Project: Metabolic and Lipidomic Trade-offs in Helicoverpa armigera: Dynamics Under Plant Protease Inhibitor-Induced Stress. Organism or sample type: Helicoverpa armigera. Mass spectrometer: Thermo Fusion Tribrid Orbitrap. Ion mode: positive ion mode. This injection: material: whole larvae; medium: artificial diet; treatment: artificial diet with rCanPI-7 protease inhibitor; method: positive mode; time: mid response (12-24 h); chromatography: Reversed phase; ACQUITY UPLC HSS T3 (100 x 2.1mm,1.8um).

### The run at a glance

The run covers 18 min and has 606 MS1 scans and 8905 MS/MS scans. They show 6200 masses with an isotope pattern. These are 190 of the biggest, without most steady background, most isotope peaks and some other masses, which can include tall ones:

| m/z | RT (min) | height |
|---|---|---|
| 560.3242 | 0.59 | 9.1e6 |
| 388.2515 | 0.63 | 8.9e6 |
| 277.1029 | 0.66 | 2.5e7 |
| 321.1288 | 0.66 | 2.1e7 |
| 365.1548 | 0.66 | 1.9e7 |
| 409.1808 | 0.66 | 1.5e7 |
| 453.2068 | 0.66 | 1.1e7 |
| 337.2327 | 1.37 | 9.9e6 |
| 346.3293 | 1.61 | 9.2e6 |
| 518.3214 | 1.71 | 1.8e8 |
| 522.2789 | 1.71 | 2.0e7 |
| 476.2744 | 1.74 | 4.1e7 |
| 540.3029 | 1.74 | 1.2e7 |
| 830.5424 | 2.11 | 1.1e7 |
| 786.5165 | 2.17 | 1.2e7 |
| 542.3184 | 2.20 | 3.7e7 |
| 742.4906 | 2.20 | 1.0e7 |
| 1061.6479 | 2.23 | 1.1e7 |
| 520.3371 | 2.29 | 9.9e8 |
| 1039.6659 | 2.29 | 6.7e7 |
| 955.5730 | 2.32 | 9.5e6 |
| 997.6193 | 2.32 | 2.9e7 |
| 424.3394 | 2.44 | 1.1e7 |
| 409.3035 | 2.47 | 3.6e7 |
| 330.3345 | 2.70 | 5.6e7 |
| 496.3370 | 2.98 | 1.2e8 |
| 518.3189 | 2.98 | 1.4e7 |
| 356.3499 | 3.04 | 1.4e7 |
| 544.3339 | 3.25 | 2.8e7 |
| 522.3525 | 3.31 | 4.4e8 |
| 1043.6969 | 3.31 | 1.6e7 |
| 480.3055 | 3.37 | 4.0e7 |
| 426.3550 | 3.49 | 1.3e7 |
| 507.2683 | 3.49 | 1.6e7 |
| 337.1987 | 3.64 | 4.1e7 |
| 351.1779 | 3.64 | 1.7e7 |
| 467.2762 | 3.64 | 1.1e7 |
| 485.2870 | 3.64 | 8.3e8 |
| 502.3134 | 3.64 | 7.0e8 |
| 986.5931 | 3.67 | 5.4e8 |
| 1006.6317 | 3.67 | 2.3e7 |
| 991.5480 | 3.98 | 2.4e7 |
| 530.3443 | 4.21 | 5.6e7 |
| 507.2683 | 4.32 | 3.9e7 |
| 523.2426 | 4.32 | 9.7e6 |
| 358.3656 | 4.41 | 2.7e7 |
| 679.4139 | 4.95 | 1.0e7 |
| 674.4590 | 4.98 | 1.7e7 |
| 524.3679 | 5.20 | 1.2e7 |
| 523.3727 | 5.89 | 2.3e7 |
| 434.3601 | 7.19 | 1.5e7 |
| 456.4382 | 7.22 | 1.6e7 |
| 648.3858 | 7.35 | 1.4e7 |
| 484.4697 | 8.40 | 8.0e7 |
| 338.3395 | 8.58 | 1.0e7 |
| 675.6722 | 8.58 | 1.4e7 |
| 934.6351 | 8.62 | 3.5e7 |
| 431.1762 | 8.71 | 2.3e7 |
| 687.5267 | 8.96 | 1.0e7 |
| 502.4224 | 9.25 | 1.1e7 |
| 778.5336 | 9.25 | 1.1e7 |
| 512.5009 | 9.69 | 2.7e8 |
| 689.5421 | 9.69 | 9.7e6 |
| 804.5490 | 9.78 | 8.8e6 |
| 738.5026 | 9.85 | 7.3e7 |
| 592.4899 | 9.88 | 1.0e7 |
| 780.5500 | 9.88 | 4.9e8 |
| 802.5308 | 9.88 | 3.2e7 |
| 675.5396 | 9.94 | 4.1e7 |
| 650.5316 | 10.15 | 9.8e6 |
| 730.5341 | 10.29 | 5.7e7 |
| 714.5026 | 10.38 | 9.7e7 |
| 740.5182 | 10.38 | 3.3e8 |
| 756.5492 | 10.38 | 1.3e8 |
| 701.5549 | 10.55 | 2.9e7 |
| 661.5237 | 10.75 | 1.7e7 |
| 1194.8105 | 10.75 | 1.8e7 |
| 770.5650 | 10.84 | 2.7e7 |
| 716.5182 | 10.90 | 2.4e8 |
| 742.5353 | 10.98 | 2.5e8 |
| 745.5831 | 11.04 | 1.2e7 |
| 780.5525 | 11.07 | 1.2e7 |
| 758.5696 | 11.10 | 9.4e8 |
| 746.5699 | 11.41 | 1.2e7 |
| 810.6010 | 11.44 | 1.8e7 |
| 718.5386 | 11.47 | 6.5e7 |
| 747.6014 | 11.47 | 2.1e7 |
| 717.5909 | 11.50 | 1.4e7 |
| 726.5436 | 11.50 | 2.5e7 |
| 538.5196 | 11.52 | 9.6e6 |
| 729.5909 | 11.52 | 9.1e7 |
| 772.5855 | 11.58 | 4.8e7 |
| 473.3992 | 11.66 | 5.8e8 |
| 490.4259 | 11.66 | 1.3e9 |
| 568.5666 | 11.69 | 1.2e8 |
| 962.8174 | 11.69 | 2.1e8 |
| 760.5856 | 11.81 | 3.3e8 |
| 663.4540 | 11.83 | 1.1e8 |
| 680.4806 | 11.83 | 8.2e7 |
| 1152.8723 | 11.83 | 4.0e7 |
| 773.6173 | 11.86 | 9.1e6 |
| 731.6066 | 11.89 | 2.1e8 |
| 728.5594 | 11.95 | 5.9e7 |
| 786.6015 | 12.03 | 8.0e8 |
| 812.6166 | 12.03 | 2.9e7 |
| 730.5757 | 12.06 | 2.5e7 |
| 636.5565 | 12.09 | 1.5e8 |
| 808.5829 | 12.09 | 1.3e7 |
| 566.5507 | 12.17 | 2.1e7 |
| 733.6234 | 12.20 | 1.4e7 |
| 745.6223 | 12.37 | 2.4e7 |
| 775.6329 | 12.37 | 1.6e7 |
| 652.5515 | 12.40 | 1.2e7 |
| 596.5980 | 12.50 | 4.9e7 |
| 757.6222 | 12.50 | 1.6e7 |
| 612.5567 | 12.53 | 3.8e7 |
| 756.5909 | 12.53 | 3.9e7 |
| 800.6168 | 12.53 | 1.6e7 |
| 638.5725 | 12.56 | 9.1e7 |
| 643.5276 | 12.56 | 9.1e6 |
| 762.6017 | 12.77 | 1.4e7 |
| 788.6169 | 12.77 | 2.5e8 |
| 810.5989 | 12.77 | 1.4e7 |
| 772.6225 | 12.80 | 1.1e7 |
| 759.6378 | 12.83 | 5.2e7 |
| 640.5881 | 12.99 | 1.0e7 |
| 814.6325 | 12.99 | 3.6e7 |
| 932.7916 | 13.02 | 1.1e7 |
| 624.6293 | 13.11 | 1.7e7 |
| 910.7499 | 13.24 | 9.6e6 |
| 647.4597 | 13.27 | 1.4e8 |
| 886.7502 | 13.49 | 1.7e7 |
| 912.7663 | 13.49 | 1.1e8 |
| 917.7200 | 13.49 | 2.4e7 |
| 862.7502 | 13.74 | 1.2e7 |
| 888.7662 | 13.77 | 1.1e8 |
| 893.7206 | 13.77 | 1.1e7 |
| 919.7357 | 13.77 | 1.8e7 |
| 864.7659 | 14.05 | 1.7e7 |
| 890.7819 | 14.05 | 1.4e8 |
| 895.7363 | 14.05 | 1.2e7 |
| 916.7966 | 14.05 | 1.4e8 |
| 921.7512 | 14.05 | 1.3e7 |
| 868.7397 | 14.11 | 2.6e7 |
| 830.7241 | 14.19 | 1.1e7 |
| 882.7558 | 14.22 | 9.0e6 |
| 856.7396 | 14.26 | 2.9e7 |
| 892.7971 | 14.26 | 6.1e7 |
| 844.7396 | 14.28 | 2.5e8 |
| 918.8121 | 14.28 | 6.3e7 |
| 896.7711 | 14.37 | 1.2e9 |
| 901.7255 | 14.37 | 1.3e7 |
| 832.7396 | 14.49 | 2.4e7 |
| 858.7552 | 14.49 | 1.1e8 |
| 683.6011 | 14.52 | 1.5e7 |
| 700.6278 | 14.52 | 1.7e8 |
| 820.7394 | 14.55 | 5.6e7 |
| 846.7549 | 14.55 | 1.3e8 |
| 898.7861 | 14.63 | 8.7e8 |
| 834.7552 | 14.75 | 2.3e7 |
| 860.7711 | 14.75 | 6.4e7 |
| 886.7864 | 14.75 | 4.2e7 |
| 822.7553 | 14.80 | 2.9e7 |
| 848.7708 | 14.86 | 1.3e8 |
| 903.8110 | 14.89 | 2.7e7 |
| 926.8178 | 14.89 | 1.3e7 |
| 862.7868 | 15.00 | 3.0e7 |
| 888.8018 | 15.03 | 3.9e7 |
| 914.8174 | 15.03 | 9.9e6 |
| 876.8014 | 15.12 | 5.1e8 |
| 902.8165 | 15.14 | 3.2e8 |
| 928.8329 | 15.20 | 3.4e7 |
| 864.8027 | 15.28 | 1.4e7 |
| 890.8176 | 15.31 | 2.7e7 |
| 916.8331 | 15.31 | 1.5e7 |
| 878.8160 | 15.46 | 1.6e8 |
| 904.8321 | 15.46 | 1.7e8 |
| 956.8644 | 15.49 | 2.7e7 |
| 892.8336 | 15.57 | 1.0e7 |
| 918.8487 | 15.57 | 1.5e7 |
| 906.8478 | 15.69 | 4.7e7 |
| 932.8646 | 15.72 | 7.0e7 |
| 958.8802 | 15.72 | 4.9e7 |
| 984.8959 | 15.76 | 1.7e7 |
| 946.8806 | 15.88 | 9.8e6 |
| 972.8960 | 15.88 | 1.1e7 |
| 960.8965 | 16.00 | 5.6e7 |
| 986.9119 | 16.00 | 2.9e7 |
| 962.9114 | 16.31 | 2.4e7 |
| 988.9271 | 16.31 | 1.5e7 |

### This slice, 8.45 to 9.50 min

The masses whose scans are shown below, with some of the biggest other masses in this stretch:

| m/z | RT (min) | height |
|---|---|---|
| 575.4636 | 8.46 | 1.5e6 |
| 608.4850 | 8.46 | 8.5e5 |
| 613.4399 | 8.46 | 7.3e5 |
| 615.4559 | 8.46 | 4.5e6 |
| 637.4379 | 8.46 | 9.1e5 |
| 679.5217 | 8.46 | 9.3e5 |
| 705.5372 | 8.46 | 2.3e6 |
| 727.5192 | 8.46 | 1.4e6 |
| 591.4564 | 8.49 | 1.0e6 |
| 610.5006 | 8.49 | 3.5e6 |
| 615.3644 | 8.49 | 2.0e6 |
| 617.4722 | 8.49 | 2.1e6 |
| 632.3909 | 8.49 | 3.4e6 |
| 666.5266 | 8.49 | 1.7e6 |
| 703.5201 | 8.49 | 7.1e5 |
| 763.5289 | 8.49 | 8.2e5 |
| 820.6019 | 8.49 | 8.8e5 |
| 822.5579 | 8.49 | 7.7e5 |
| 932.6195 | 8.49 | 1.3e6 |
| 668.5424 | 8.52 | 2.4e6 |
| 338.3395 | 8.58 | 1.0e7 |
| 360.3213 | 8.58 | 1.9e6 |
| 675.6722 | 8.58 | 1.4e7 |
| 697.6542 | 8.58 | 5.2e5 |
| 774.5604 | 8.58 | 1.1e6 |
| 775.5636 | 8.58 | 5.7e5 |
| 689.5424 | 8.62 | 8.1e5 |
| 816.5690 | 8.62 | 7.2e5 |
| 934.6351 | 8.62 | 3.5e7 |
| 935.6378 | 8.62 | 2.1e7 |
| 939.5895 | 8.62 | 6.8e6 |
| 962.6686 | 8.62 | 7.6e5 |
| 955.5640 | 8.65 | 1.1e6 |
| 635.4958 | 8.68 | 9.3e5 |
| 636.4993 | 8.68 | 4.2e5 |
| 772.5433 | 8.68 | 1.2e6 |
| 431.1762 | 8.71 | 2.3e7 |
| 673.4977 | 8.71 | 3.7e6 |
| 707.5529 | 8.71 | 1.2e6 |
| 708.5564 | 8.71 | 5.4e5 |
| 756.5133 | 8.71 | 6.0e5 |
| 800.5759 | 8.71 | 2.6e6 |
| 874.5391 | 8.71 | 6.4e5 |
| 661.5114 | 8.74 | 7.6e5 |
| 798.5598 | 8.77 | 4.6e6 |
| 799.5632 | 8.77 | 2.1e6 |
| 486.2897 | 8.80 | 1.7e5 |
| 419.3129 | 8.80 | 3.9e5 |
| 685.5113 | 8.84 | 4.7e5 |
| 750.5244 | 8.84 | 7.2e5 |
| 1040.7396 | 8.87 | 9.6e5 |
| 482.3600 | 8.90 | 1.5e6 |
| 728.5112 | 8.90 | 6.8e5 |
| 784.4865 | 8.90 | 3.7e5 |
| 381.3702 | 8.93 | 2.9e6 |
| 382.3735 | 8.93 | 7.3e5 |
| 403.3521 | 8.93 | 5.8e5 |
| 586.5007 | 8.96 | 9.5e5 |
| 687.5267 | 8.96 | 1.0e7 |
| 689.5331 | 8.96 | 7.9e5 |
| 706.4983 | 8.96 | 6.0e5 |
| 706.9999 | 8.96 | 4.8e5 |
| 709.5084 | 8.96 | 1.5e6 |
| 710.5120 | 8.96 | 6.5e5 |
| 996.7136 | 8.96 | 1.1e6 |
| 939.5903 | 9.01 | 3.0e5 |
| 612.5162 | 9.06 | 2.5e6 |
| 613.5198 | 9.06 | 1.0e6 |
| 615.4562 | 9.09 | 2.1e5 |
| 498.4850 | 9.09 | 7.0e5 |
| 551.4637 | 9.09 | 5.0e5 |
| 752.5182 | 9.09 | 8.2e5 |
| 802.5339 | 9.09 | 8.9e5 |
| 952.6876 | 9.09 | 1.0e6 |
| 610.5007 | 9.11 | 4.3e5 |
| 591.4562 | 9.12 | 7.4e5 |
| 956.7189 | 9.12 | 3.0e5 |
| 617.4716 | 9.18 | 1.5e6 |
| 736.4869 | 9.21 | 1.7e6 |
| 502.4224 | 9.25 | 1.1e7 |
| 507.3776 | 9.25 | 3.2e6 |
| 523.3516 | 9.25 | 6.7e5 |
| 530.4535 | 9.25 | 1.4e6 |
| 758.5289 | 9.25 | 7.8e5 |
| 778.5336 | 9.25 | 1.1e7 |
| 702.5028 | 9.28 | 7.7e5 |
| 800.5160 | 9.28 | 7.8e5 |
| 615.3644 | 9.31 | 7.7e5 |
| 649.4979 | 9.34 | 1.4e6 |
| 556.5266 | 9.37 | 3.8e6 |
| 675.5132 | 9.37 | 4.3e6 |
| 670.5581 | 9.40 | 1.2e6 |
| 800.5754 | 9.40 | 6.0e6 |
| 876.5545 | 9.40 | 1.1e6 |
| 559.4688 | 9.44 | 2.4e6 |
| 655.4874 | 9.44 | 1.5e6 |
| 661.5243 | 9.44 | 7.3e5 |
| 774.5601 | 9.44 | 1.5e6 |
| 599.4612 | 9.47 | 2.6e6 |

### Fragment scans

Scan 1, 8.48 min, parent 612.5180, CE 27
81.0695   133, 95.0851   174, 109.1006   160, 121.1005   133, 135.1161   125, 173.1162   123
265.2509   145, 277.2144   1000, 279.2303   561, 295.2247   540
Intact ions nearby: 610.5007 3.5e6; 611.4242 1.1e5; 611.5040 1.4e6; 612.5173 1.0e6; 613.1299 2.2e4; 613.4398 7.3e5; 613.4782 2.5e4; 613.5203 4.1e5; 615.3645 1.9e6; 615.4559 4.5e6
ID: C36H70NO6+; most likely C36H66O6 as [M+NH4]+. No structure assigned. Estimated probability 0.88.

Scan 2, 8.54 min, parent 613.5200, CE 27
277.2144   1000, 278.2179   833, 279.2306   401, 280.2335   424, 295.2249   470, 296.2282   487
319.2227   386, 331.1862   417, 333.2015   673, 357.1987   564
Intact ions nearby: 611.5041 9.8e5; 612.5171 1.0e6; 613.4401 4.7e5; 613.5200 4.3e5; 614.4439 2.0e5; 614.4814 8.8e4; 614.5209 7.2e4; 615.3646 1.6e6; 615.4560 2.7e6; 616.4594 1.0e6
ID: C36H70NO6+; most likely C36H66O6 as [M+NH4]+. No structure assigned. What was isolated is the M+1 isotope of that ion. Estimated probability 0.80. The spectrum may be mixed.

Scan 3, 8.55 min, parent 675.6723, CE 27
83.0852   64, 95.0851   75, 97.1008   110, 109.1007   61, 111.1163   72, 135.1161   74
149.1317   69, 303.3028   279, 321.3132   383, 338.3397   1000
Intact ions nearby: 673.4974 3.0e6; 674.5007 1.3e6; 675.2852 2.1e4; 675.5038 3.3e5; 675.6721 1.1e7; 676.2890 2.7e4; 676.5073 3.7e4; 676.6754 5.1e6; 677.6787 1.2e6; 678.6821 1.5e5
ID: Fragment formulas: 338.3397 C22H44NO+, 321.3132 C22H41O+, 303.3028 C22H39+, 135.1161 C10H15+, 97.1008 C7H13+, 95.0851 C7H11+. Ion formula C44H87N2O2+; adduct and structure open. Estimated probability 0.98.

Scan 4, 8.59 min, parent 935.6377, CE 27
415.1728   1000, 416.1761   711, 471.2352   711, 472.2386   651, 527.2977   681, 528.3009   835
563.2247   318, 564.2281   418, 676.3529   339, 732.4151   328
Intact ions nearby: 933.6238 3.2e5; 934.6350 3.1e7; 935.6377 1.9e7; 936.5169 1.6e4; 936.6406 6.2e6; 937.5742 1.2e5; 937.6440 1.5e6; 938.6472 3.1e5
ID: Tentatively CC(C)(C)c1cc(CCC(=O)OCC(CO)(COC(=O)CCc2cc(C(C)(C)C)c(O)c(C(C)(C)C)c2)COC(=O)CCc2cc(C(C)(C)C)c(O)c(C(C)(C)C)c2)cc(C(C)(C)C)c1O (C56H84O10, [M+NH4]+). What was isolated is the M+1 isotope of that ion. Estimated probability 0.60.

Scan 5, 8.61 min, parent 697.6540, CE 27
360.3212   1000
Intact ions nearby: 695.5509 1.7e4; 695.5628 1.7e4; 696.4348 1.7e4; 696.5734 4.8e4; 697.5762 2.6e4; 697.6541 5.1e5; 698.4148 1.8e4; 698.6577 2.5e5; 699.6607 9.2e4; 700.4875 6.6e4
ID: Ion formula C44H86N2NaO2+; adduct and structure open. This ion alone may not settle the call. Estimated probability 0.97.

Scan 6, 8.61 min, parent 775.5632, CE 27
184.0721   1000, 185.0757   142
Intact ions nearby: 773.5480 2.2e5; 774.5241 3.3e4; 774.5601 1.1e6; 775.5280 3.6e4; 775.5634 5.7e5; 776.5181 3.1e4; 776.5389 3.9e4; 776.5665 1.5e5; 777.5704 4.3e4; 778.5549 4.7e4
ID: Probably PC 34:2;O, C42H80NO9P, as [M+H]+. What was isolated is the M+1 isotope of that ion. Estimated probability 0.76.

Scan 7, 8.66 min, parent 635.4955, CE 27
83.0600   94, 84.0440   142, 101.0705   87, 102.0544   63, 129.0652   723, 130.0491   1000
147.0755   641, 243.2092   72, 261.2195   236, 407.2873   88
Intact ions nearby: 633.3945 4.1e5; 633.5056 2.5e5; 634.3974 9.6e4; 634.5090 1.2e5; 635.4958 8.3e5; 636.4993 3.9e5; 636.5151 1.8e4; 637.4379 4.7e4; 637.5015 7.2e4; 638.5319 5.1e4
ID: Fragment formulas: 261.2195 C18H29O+, 147.0755 C5H11N2O3+, 130.0491 C5H8NO3+, 129.0652 C5H9N2O2+. C37H67N2O6+; most likely C37H66N2O6 as [M+H]+. No structure assigned. Estimated probability 0.92. Likely class: Carboxylic acids and derivatives.
Ranked candidates for C37H66N2O6 [M+H]+: CCCCCC=CCC=CC(CCCCCCC(=O)NC(CCC(N)=O)C(=O)O)OC(=O)CCCCCCCCCCCCC (in silico): 0.17; CCC=CCC=CC(CCCCCCCCCC(=O)NC(CCC(N)=O)C(=O)O)OC(=O)CCCCCCCCCCCCC (in silico): 0.05; not listed: 0.78

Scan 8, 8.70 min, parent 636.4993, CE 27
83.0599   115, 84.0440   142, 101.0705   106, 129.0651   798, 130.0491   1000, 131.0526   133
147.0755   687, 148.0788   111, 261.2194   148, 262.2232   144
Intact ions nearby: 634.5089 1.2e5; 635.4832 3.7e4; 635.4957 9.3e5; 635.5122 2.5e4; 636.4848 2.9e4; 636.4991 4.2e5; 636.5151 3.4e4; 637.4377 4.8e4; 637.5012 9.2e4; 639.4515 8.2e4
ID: C37H67N2O6+; most likely C37H66N2O6 as [M+H]+. No structure assigned. What was isolated is the M+1 isotope of that ion. Estimated probability 0.82.

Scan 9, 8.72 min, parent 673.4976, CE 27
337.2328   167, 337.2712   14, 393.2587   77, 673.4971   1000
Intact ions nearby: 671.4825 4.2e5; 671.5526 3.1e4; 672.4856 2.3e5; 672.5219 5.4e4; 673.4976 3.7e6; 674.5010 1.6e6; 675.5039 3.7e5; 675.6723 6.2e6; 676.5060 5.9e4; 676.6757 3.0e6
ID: C39H70NaO7+; most likely C39H70O7 as [M+Na]+. No structure assigned. Estimated probability 0.77.

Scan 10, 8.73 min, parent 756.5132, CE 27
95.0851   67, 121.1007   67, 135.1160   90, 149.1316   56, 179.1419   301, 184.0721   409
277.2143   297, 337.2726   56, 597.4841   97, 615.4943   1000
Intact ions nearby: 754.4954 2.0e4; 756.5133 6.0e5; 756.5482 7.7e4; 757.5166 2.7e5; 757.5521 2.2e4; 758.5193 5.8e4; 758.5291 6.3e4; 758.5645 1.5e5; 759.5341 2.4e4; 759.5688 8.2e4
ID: Ion formula C41H75NO9P+; adduct and structure open. Estimated probability 0.98. Likely class: Glycerophospholipids.

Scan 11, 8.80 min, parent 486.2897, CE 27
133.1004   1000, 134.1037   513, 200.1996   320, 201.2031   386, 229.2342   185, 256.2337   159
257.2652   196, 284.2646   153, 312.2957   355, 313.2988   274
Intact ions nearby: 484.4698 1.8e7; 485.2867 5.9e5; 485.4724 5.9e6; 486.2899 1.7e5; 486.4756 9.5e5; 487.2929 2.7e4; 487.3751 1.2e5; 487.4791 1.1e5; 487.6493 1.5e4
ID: Low-mass fragments fit 133.1004 C10H13+. No formula scored well. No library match. The spectrum may be mixed.

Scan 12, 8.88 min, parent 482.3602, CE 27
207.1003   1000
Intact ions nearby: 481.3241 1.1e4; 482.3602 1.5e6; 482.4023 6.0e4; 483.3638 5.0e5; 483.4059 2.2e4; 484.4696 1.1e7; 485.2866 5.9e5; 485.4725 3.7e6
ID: Ranked ion formulas (unconfirmed): C24H53NO6P+ 0.40; C31H48NO3+ 0.35. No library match.

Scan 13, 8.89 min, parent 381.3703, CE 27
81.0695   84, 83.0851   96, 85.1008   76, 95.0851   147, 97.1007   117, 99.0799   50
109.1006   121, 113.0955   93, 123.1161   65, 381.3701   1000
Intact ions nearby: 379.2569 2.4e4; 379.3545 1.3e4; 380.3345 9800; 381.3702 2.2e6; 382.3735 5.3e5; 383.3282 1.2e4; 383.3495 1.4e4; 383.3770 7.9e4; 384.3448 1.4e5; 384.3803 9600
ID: Fragments: 113.0955 C7H13O+, 109.1006 C8H13+, 97.1007 C7H13+, 95.0851 C7H11+, 83.0851 C6H11+, 81.0695 C6H9+. C25H49O2+; most likely C25H48O2 as [M+H]+. No structure assigned. Estimated probability 0.86.

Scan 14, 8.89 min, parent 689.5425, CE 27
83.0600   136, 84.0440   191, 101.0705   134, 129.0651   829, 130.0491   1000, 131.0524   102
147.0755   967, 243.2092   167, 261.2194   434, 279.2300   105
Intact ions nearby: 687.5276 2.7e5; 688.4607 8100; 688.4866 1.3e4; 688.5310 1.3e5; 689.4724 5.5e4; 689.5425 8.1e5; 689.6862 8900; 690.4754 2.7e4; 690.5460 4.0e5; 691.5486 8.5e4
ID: Peaks explained: 147.0755 C5H11N2O3+, 130.0491 C5H8NO3+, 129.0651 C5H9N2O2+. C41H73N2O6+; most likely C41H72N2O6 as [M+H]+. No structure assigned. Estimated probability 0.89.
Ranked candidates for C41H72N2O6 [M+H]+: CCCCCCCCC=CCCCCCCCC(=O)OC(C)CCCC=CCC=CCCCCCCCC(=O)NC(CCC(N)=O)C(=O)O (in silico): 0.07; CCCCCC=CCC=CC(CCCCCCC(=O)NC(CCC(N)=O)C(=O)O)OC(=O)CCCCCCCC=CCCCCCCCC (in silico): 0.05; not listed: 0.88

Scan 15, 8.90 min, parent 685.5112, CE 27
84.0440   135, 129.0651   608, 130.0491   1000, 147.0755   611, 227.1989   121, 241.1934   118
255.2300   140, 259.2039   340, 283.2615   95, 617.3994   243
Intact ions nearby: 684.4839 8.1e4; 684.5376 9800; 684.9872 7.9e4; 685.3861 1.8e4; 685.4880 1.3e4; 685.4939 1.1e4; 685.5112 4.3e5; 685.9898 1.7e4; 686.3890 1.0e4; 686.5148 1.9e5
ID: Peaks explained: 259.2039 C18H27O+, 147.0755 C5H11N2O3+, 130.0491 C5H8NO3+, 129.0651 C5H9N2O2+. C41H69N2O6+; most likely C41H68N2O6 as [M+H]+. No structure assigned. Estimated probability 0.86. Likely class: Carboxylic acids and derivatives.

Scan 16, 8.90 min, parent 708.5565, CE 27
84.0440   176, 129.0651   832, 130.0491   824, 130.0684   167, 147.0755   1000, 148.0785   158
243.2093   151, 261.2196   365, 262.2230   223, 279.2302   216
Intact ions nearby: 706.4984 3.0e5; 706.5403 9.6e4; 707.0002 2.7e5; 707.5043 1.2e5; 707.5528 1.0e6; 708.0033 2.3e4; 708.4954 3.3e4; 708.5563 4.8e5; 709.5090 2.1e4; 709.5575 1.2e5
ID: Low-mass fragments fit 130.0491 C5H8NO3+, 84.0440 C4H6NO+. Possible markers: 84.0440 (glutamate or glutamine fragment). No formula scored well. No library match.

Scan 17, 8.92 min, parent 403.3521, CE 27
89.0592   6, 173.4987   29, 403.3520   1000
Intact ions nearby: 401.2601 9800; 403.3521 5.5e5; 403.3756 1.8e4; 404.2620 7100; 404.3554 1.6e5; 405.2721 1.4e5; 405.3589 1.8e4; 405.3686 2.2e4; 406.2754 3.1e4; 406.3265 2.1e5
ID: Comes out with scan 13, and together they fit one molecule, C25H48O2, as [M+H]+ there and [M+Na]+ here. That would make the ion C25H48NaO2+.

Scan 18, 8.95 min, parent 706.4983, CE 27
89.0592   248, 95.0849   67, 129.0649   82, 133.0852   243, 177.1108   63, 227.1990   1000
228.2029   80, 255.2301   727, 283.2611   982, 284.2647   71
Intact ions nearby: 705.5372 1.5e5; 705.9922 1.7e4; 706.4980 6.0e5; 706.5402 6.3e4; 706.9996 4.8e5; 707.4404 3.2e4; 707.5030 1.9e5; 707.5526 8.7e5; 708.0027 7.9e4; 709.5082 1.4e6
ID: Low-mass fragments fit 95.0849 C7H11+, 89.0592 C4H9O2+. Possible markers: 89.0592 (polyethylene glycol unit). No formula scored well. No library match.

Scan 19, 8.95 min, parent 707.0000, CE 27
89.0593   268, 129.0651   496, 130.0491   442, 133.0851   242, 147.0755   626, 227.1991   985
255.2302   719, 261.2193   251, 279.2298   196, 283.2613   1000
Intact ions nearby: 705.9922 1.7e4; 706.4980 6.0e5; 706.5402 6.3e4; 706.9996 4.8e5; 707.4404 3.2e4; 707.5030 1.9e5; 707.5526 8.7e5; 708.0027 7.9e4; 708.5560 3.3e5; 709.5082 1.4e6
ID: Low-mass fragments fit 130.0491 C5H8NO3+, 89.0593 C4H9O2+. Possible markers: 89.0593 (polyethylene glycol unit). No formula scored well. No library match. The spectrum may be mixed.

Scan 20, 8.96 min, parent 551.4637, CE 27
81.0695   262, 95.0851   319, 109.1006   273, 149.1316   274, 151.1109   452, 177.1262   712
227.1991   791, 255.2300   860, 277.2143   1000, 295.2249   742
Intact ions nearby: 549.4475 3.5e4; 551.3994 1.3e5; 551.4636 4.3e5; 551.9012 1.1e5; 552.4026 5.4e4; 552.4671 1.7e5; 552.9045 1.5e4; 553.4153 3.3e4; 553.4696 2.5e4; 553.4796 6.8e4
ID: Assigned product ions: 295.2249 C18H31O3+, 277.2143 C18H29O2+, 255.2300 C16H31O2+, 227.1991 C14H27O2+, 177.1262 C12H17O+, 151.1109 C10H15O+. Best ion formula, uncertain: C34H63O5+. Estimated probability 0.71.

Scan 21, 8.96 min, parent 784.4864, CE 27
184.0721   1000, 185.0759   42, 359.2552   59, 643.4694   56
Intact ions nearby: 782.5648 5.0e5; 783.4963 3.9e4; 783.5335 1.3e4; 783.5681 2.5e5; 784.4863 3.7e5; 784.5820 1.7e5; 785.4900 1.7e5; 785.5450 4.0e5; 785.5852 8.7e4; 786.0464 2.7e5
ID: Ion formula C45H71NO8P+; adduct and structure open. Estimated probability 0.95. Likely class: Glycerophospholipids. This scan alone may not settle the call.

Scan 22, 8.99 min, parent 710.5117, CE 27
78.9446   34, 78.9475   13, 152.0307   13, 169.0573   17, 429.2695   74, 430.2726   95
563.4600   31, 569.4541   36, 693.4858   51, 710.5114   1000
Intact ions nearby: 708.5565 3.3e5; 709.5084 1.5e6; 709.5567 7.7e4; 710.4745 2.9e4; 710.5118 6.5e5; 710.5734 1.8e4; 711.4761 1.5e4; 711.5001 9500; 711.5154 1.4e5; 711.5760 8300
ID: Losses from the precursor: NH3 to 693.4858. Best ion formula, uncertain: C41H70N2NaO6+. What was isolated is the M+1 isotope of that ion. Estimated probability 0.72.

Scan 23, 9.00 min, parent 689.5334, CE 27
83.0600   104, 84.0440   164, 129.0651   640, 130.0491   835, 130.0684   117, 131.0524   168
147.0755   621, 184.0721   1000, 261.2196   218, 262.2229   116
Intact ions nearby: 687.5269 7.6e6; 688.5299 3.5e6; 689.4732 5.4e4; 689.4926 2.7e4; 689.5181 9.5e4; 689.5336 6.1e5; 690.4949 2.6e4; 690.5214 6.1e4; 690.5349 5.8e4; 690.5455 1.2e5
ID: Low-mass fragments fit 130.0491 C5H8NO3+, 84.0440 C4H6NO+, 83.0600 C4H7N2+. Possible markers: 84.0440 (glutamate or glutamine fragment). No formula scored well. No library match.

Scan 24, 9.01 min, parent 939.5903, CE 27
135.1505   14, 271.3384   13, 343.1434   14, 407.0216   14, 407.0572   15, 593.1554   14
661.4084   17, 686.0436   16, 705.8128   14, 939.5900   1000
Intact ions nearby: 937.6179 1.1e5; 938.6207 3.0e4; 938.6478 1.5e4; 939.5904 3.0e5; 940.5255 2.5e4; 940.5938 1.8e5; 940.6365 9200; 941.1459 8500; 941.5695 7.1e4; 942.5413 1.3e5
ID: Best ion formula, uncertain: C56H84NaO10+. This ion alone may not settle the call.

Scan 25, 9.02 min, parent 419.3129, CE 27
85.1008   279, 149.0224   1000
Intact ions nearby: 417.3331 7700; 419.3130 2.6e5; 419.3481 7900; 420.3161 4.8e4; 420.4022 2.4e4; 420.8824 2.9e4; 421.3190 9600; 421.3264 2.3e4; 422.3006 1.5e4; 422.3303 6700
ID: Assigned product ions: 149.0224 C8H5O3+, 85.1008 C6H13+. [M+H]+ of C26H42O4; a weak lead is Diisononyl phthalate, CC(C)CCCCCCOC(=O)c1ccccc1C(=O)OCCCCCCC(C)C or something close to it. Estimated probability 0.52. Likely class: Benzene and substituted derivatives.

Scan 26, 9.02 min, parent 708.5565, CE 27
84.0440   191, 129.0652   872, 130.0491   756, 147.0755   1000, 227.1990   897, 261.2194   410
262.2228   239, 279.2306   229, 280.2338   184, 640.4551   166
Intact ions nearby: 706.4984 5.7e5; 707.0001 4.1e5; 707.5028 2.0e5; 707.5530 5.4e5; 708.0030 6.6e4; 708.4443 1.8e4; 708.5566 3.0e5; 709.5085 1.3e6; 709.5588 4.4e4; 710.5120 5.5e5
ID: Low-mass fragments fit 130.0491 C5H8NO3+, 84.0440 C4H6NO+. Possible markers: 84.0440 (glutamate or glutamine fragment). No formula scored well. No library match.

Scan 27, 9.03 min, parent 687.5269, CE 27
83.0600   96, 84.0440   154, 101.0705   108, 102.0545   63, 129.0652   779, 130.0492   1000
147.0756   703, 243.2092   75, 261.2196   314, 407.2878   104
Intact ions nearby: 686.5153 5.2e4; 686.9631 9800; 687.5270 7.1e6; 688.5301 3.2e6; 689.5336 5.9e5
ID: Assigned ions: 261.2196 C18H29O+, 147.0756 C5H11N2O3+, 130.0492 C5H8NO3+, 129.0652 C5H9N2O2+. [M+H]+ of C41H70N2O6; a weak lead is CCCCCC=CCC=CCCCCCCCC(=O)OC(C)CCCC=CCC=CCCCCCCCC(=O)NC(CCC(N)=O)C(=O)O or something close to it. Estimated probability 0.52. Likely class: Carboxylic acids and derivatives.
Ranked candidates for C41H70N2O6 [M+H]+: CCCCCC=CCC=CCCCCCCCC(=O)OC(C)CCCC=CCC=CCCCCCCCC(=O)NC(CCC(N)=O)C(=O)O: 0.29; CCCCCC=CCC=CCCCCCCCC(=O)OC(C=CCC=CCCCCC)CCCCCCC(=O)NC(CCC(N)=O)C(=O)O (in silico): 0.04; not listed: 0.67

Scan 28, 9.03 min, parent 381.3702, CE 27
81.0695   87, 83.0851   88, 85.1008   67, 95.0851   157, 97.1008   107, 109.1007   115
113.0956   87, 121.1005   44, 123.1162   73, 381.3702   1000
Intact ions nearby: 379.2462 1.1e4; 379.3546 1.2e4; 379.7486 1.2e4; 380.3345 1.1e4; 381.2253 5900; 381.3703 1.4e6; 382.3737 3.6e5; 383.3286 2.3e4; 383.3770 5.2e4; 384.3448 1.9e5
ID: Assigned product ions: 113.0956 C7H13O+, 109.1007 C8H13+, 97.1008 C7H13+, 95.0851 C7H11+, 83.0851 C6H11+, 81.0695 C6H9+. C25H49O2+; most likely C25H48O2 as [M+H]+. No structure assigned. Estimated probability 0.86.

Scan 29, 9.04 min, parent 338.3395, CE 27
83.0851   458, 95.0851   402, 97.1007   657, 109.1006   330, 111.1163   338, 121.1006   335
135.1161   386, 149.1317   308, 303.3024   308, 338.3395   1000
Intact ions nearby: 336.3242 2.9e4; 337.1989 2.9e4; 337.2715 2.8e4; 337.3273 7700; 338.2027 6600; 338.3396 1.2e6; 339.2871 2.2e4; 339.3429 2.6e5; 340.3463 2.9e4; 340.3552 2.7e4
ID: This mass peaks at the same time as that of scan 3, which has this ion among its fragments, so it may be a piece formed before the scan. From this scan alone: Losses from the precursor: H2O + NH3 to 303.3024. Assigned ions: 135.1161 C10H15+, 121.1006 C9H13+, 111.1163 C8H15+, 97.1007 C7H13+, 95.0851 C7H11+, 83.0851 C6H11+. C22H44NO+; most likely C22H43NO as [M+H]+. No structure assigned. Estimated probability 0.98.

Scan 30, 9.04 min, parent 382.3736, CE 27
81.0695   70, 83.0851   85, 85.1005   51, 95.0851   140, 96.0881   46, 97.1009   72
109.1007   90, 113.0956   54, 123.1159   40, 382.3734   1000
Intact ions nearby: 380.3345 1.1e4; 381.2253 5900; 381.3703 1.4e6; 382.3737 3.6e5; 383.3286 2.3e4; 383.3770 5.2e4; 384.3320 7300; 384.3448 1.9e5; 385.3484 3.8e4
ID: C25H49O2+; most likely C25H48O2 as [M+H]+. No structure assigned. What was isolated is the M+1 isotope of that ion. Estimated probability 0.78.

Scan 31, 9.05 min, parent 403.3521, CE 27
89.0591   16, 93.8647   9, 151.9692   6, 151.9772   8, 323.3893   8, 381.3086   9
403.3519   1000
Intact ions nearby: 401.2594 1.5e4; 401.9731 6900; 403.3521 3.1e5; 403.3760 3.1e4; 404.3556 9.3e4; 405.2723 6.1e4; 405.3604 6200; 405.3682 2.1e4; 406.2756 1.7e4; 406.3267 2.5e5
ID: Elutes with scan 13, and together they fit one molecule, C25H48O2, as [M+H]+ there and [M+Na]+ here. So this ion is probably C25H48NaO2+.

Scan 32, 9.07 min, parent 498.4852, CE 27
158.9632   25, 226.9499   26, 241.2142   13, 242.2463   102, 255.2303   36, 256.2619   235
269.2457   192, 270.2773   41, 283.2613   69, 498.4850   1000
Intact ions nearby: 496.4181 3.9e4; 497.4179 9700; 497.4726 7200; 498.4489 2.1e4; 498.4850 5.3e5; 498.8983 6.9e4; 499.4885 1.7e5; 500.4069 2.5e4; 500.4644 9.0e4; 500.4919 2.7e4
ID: Ranked ion formulas (unconfirmed): C31H64NO3+ 0.50. Top candidate: [M+H]+ of C31H63NO3. Assuming C31H64NO3+: fragments: 269.2457 C17H33O2+, 256.2619 C16H34NO+, 242.2463 C15H32NO+. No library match.

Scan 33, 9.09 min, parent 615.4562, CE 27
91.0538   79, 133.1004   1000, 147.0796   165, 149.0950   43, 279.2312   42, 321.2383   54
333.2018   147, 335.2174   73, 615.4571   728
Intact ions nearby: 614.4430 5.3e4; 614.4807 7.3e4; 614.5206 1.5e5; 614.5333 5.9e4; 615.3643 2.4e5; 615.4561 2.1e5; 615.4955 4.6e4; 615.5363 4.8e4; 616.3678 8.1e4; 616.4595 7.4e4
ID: C36H64NaO6+; most likely C36H64O6 as [M+Na]+. No structure assigned. This scan alone may not settle the call. Estimated probability 0.88. The spectrum may be mixed.

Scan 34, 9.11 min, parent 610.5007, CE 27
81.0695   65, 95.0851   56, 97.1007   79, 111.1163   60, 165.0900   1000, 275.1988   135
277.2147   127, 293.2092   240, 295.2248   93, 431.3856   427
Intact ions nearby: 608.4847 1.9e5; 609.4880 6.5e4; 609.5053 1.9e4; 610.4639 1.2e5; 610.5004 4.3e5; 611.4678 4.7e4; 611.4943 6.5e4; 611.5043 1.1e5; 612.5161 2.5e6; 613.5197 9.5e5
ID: Low-mass fragments fit 111.1163 C8H15+, 97.1007 C7H13+, 95.0851 C7H11+, 81.0695 C6H9+. Ranked ion formulas (unconfirmed): C36H68NO6+ 0.32. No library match.

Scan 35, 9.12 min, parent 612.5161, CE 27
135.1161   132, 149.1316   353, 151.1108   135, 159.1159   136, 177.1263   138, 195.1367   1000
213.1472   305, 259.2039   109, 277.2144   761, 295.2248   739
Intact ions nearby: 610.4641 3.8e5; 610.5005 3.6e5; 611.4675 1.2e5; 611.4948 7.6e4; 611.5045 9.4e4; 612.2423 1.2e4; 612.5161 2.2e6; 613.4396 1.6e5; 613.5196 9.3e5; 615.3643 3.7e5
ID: Assigned product ions: 277.2144 C18H29O2+, 195.1367 C12H19O2+. C36H70NO6+; most likely C36H66O6 as [M+NH4]+. No structure assigned. Estimated probability 0.73.

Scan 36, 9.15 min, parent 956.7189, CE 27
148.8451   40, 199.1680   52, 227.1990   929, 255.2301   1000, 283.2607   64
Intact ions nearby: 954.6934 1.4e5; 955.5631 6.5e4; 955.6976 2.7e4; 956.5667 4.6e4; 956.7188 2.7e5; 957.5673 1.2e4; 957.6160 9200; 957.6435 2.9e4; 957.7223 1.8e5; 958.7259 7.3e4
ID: Fragments: 283.2607 C18H35O2+, 255.2301 C16H31O2+, 227.1990 C14H27O2+, 199.1680 C12H23O2+. C50H102NO15+; most likely C50H98O15 as [M+NH4]+. No structure assigned. Estimated probability 0.90. Likely class: Glycerolipids.
Ranked candidates for C50H98O15 [M+NH4]+: CCCCCCCCCCCCCC(=O)OCCOCCOCCOCCOCCOCCOCCOCCOCCOCCOCCOCCOC(=O)CCCCCCCCCCC (in silico): 0.22; not listed: 0.78

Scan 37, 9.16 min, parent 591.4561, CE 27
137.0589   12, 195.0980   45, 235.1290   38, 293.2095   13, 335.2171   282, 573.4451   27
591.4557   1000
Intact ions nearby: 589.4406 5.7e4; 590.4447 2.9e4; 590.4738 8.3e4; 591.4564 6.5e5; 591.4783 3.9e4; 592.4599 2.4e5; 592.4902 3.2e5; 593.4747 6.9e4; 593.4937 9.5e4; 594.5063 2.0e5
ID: C34H64NaO6+; most likely C34H64O6 as [M+Na]+. No structure assigned. This ion alone may not settle the call. Estimated probability 0.82.

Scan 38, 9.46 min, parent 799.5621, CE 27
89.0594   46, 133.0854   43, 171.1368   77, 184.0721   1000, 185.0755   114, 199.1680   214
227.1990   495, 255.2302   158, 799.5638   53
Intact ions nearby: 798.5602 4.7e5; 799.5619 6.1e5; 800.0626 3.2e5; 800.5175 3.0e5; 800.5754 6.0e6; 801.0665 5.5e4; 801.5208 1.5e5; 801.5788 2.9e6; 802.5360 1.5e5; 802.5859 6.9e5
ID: Best ion formula, uncertain: C43H80N2O9P+. This ion alone may not settle the call. Estimated probability 0.79.

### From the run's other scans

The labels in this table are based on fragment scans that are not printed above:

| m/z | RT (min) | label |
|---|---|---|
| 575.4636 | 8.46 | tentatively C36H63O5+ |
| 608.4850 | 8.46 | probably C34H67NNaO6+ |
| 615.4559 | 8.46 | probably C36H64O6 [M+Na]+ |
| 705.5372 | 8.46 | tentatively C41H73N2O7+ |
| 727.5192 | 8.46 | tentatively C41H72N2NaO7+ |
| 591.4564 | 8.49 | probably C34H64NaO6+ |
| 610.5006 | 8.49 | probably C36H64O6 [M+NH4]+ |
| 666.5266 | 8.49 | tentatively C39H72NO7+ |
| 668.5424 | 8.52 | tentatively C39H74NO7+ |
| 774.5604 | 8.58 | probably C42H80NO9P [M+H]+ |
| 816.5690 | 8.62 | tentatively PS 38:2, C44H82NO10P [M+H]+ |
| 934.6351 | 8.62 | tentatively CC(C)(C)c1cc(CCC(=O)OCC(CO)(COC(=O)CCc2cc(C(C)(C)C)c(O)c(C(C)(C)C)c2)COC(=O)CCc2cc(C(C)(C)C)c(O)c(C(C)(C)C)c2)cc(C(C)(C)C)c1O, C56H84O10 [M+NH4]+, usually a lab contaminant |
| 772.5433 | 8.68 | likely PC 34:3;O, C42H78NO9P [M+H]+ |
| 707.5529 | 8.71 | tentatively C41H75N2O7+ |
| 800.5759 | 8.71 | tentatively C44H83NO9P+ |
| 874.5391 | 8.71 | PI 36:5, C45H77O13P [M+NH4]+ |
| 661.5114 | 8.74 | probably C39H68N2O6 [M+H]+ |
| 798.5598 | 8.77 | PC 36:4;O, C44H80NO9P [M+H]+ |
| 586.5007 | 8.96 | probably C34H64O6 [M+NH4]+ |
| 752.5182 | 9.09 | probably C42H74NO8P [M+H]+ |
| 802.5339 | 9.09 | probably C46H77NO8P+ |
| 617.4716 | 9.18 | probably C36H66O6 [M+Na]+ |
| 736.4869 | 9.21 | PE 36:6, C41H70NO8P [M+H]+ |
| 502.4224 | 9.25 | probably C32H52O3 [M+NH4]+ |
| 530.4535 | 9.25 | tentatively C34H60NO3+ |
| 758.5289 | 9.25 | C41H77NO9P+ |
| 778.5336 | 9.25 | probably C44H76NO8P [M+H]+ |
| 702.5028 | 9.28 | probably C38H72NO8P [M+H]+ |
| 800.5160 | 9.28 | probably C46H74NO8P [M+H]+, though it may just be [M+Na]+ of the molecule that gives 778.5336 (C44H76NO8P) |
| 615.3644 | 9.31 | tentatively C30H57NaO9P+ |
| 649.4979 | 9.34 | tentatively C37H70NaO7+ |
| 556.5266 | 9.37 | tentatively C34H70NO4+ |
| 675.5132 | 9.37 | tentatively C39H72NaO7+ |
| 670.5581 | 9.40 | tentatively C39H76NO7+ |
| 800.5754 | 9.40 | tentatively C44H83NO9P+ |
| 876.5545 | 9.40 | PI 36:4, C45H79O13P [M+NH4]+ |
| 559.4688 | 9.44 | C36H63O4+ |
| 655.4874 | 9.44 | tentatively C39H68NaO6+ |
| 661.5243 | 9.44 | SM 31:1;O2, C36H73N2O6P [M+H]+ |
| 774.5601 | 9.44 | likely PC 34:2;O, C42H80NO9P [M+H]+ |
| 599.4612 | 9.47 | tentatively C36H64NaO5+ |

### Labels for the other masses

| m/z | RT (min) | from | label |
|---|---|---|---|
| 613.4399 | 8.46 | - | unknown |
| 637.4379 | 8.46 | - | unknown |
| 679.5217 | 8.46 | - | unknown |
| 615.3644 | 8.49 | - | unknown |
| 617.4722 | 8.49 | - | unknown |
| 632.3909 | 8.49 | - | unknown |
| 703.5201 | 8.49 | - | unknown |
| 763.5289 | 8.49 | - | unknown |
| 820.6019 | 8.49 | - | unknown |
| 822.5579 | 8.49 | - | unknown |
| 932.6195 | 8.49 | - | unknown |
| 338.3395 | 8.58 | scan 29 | probably C22H43NO [M+H]+ |
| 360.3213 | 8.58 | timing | probably [M+Na]+ of the molecule that gives 338.3395 (C22H43NO) |
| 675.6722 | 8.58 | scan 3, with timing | probably [2M+H]+ of the molecule that gives 338.3395 (C22H43NO) |
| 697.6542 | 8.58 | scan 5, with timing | probably [2M+Na]+ of the molecule that gives 338.3395 (C22H43NO) |
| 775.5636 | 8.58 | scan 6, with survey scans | probably an isotope peak of 774.5604 |
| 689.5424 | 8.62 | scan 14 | probably C41H72N2O6 [M+H]+ |
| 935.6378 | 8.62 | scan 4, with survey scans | probably an isotope peak of 934.6351 |
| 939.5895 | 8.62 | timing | probably [M+Na]+ of the molecule that gives 934.6351 (C56H84O10), usually a lab contaminant |
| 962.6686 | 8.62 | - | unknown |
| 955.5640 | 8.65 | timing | probably [M+K]+ of the molecule that gives 934.6351 (C56H84O10), usually a lab contaminant |
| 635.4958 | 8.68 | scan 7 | probably C37H66N2O6 [M+H]+ |
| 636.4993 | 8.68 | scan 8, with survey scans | probably an isotope peak of 635.4958 |
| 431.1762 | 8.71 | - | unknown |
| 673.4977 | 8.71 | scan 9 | probably C39H70O7 [M+Na]+ |
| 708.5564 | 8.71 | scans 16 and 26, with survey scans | probably an isotope peak of 707.5529 |
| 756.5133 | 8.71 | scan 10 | C41H75NO9P+ |
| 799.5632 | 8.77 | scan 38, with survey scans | probably an isotope peak of 798.5598, and not the ion that its scan alone suggests |
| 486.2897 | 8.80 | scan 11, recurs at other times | unknown (perhaps background, or a peak's tail) |
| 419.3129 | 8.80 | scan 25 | tentatively Diisononyl phthalate or an isomer, C26H42O4 [M+H]+, usually a lab contaminant |
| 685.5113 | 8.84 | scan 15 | probably C41H68N2O6 [M+H]+ |
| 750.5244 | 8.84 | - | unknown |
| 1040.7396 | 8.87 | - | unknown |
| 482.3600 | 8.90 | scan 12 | unknown |
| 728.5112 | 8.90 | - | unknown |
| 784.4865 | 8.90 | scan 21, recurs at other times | probably C45H71NO8P+ (perhaps background, or a peak's tail) |
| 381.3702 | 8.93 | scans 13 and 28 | probably C25H48O2 [M+H]+ |
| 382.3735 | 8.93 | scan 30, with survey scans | probably an isotope peak of 381.3702 |
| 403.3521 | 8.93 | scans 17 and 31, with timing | probably [M+Na]+ of the molecule that gives 381.3702 (C25H48O2) |
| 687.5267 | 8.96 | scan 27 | tentatively CCCCCC=CCC=CCCCCCCCC(=O)OC(C)CCCC=CCC=CCCCCCCCC(=O)NC(CCC(N)=O)C(=O)O or an isomer, C41H70N2O6 [M+H]+ |
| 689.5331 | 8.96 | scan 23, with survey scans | probably an isotope peak of 687.5267 |
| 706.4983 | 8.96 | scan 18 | unknown |
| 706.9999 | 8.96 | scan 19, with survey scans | probably an isotope peak of 706.4983 |
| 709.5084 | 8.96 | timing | probably [M+Na]+ of the molecule that gives 687.5267 (C41H70N2O6) |
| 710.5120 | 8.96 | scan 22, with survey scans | probably an isotope peak of 709.5084 |
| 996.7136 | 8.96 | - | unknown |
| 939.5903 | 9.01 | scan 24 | tentatively C56H84NaO10+ |
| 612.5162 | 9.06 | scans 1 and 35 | probably C36H66O6 [M+NH4]+ |
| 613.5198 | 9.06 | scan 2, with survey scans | probably an isotope peak of 612.5162 |
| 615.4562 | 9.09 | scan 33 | probably C36H64O6 [M+Na]+ (the spectrum may be mixed) |
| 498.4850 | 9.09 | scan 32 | unknown |
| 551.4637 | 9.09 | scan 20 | tentatively C34H63O5+ |
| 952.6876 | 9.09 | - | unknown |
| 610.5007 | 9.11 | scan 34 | unknown |
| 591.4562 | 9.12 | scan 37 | probably C34H64O6 [M+Na]+ |
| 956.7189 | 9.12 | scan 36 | probably C50H98O15 [M+NH4]+ |
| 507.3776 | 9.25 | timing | probably [M+Na]+ of the molecule that gives 502.4224 (C32H52O3) |
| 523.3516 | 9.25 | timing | probably [M+K]+ of the molecule that gives 502.4224 (C32H52O3) |

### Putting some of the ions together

- At 8.58 min, 4 masses probably come from one molecule, C22H43NO: 338.3395 [M+H]+, 360.3213 [M+Na]+, 675.6722 [2M+H]+ and 697.6542 [2M+Na]+.
- At 8.62 min, 3 masses probably come from one molecule, tentatively CC(C)(C)c1cc(CCC(=O)OCC(CO)(COC(=O)CCc2cc(C(C)(C)C)c(O)c(C(C)(C)C)c2)COC(=O)CCc2cc(C(C)(C)C)c(O)c(C(C)(C)C)c2)cc(C(C)(C)C)c1O (C56H84O10), usually a lab contaminant: 934.6351 [M+NH4]+, 939.5895 [M+Na]+ and 955.5640 [M+K]+.
- At 8.93 min, 2 masses probably come from one molecule, C25H48O2: 381.3702 [M+H]+ and 403.3521 [M+Na]+.
- At 8.96 min, 2 masses probably come from one molecule, tentatively CCCCCC=CCC=CCCCCCCCC(=O)OC(C)CCCC=CCC=CCCCCCCCC(=O)NC(CCC(N)=O)C(=O)O or an isomer (C41H70N2O6): 687.5267 [M+H]+ and 709.5084 [M+Na]+.
- At 9.25 min, 3 masses probably come from one molecule, C32H52O3: 502.4224 [M+NH4]+, 507.3776 [M+Na]+ and 523.3516 [M+K]+.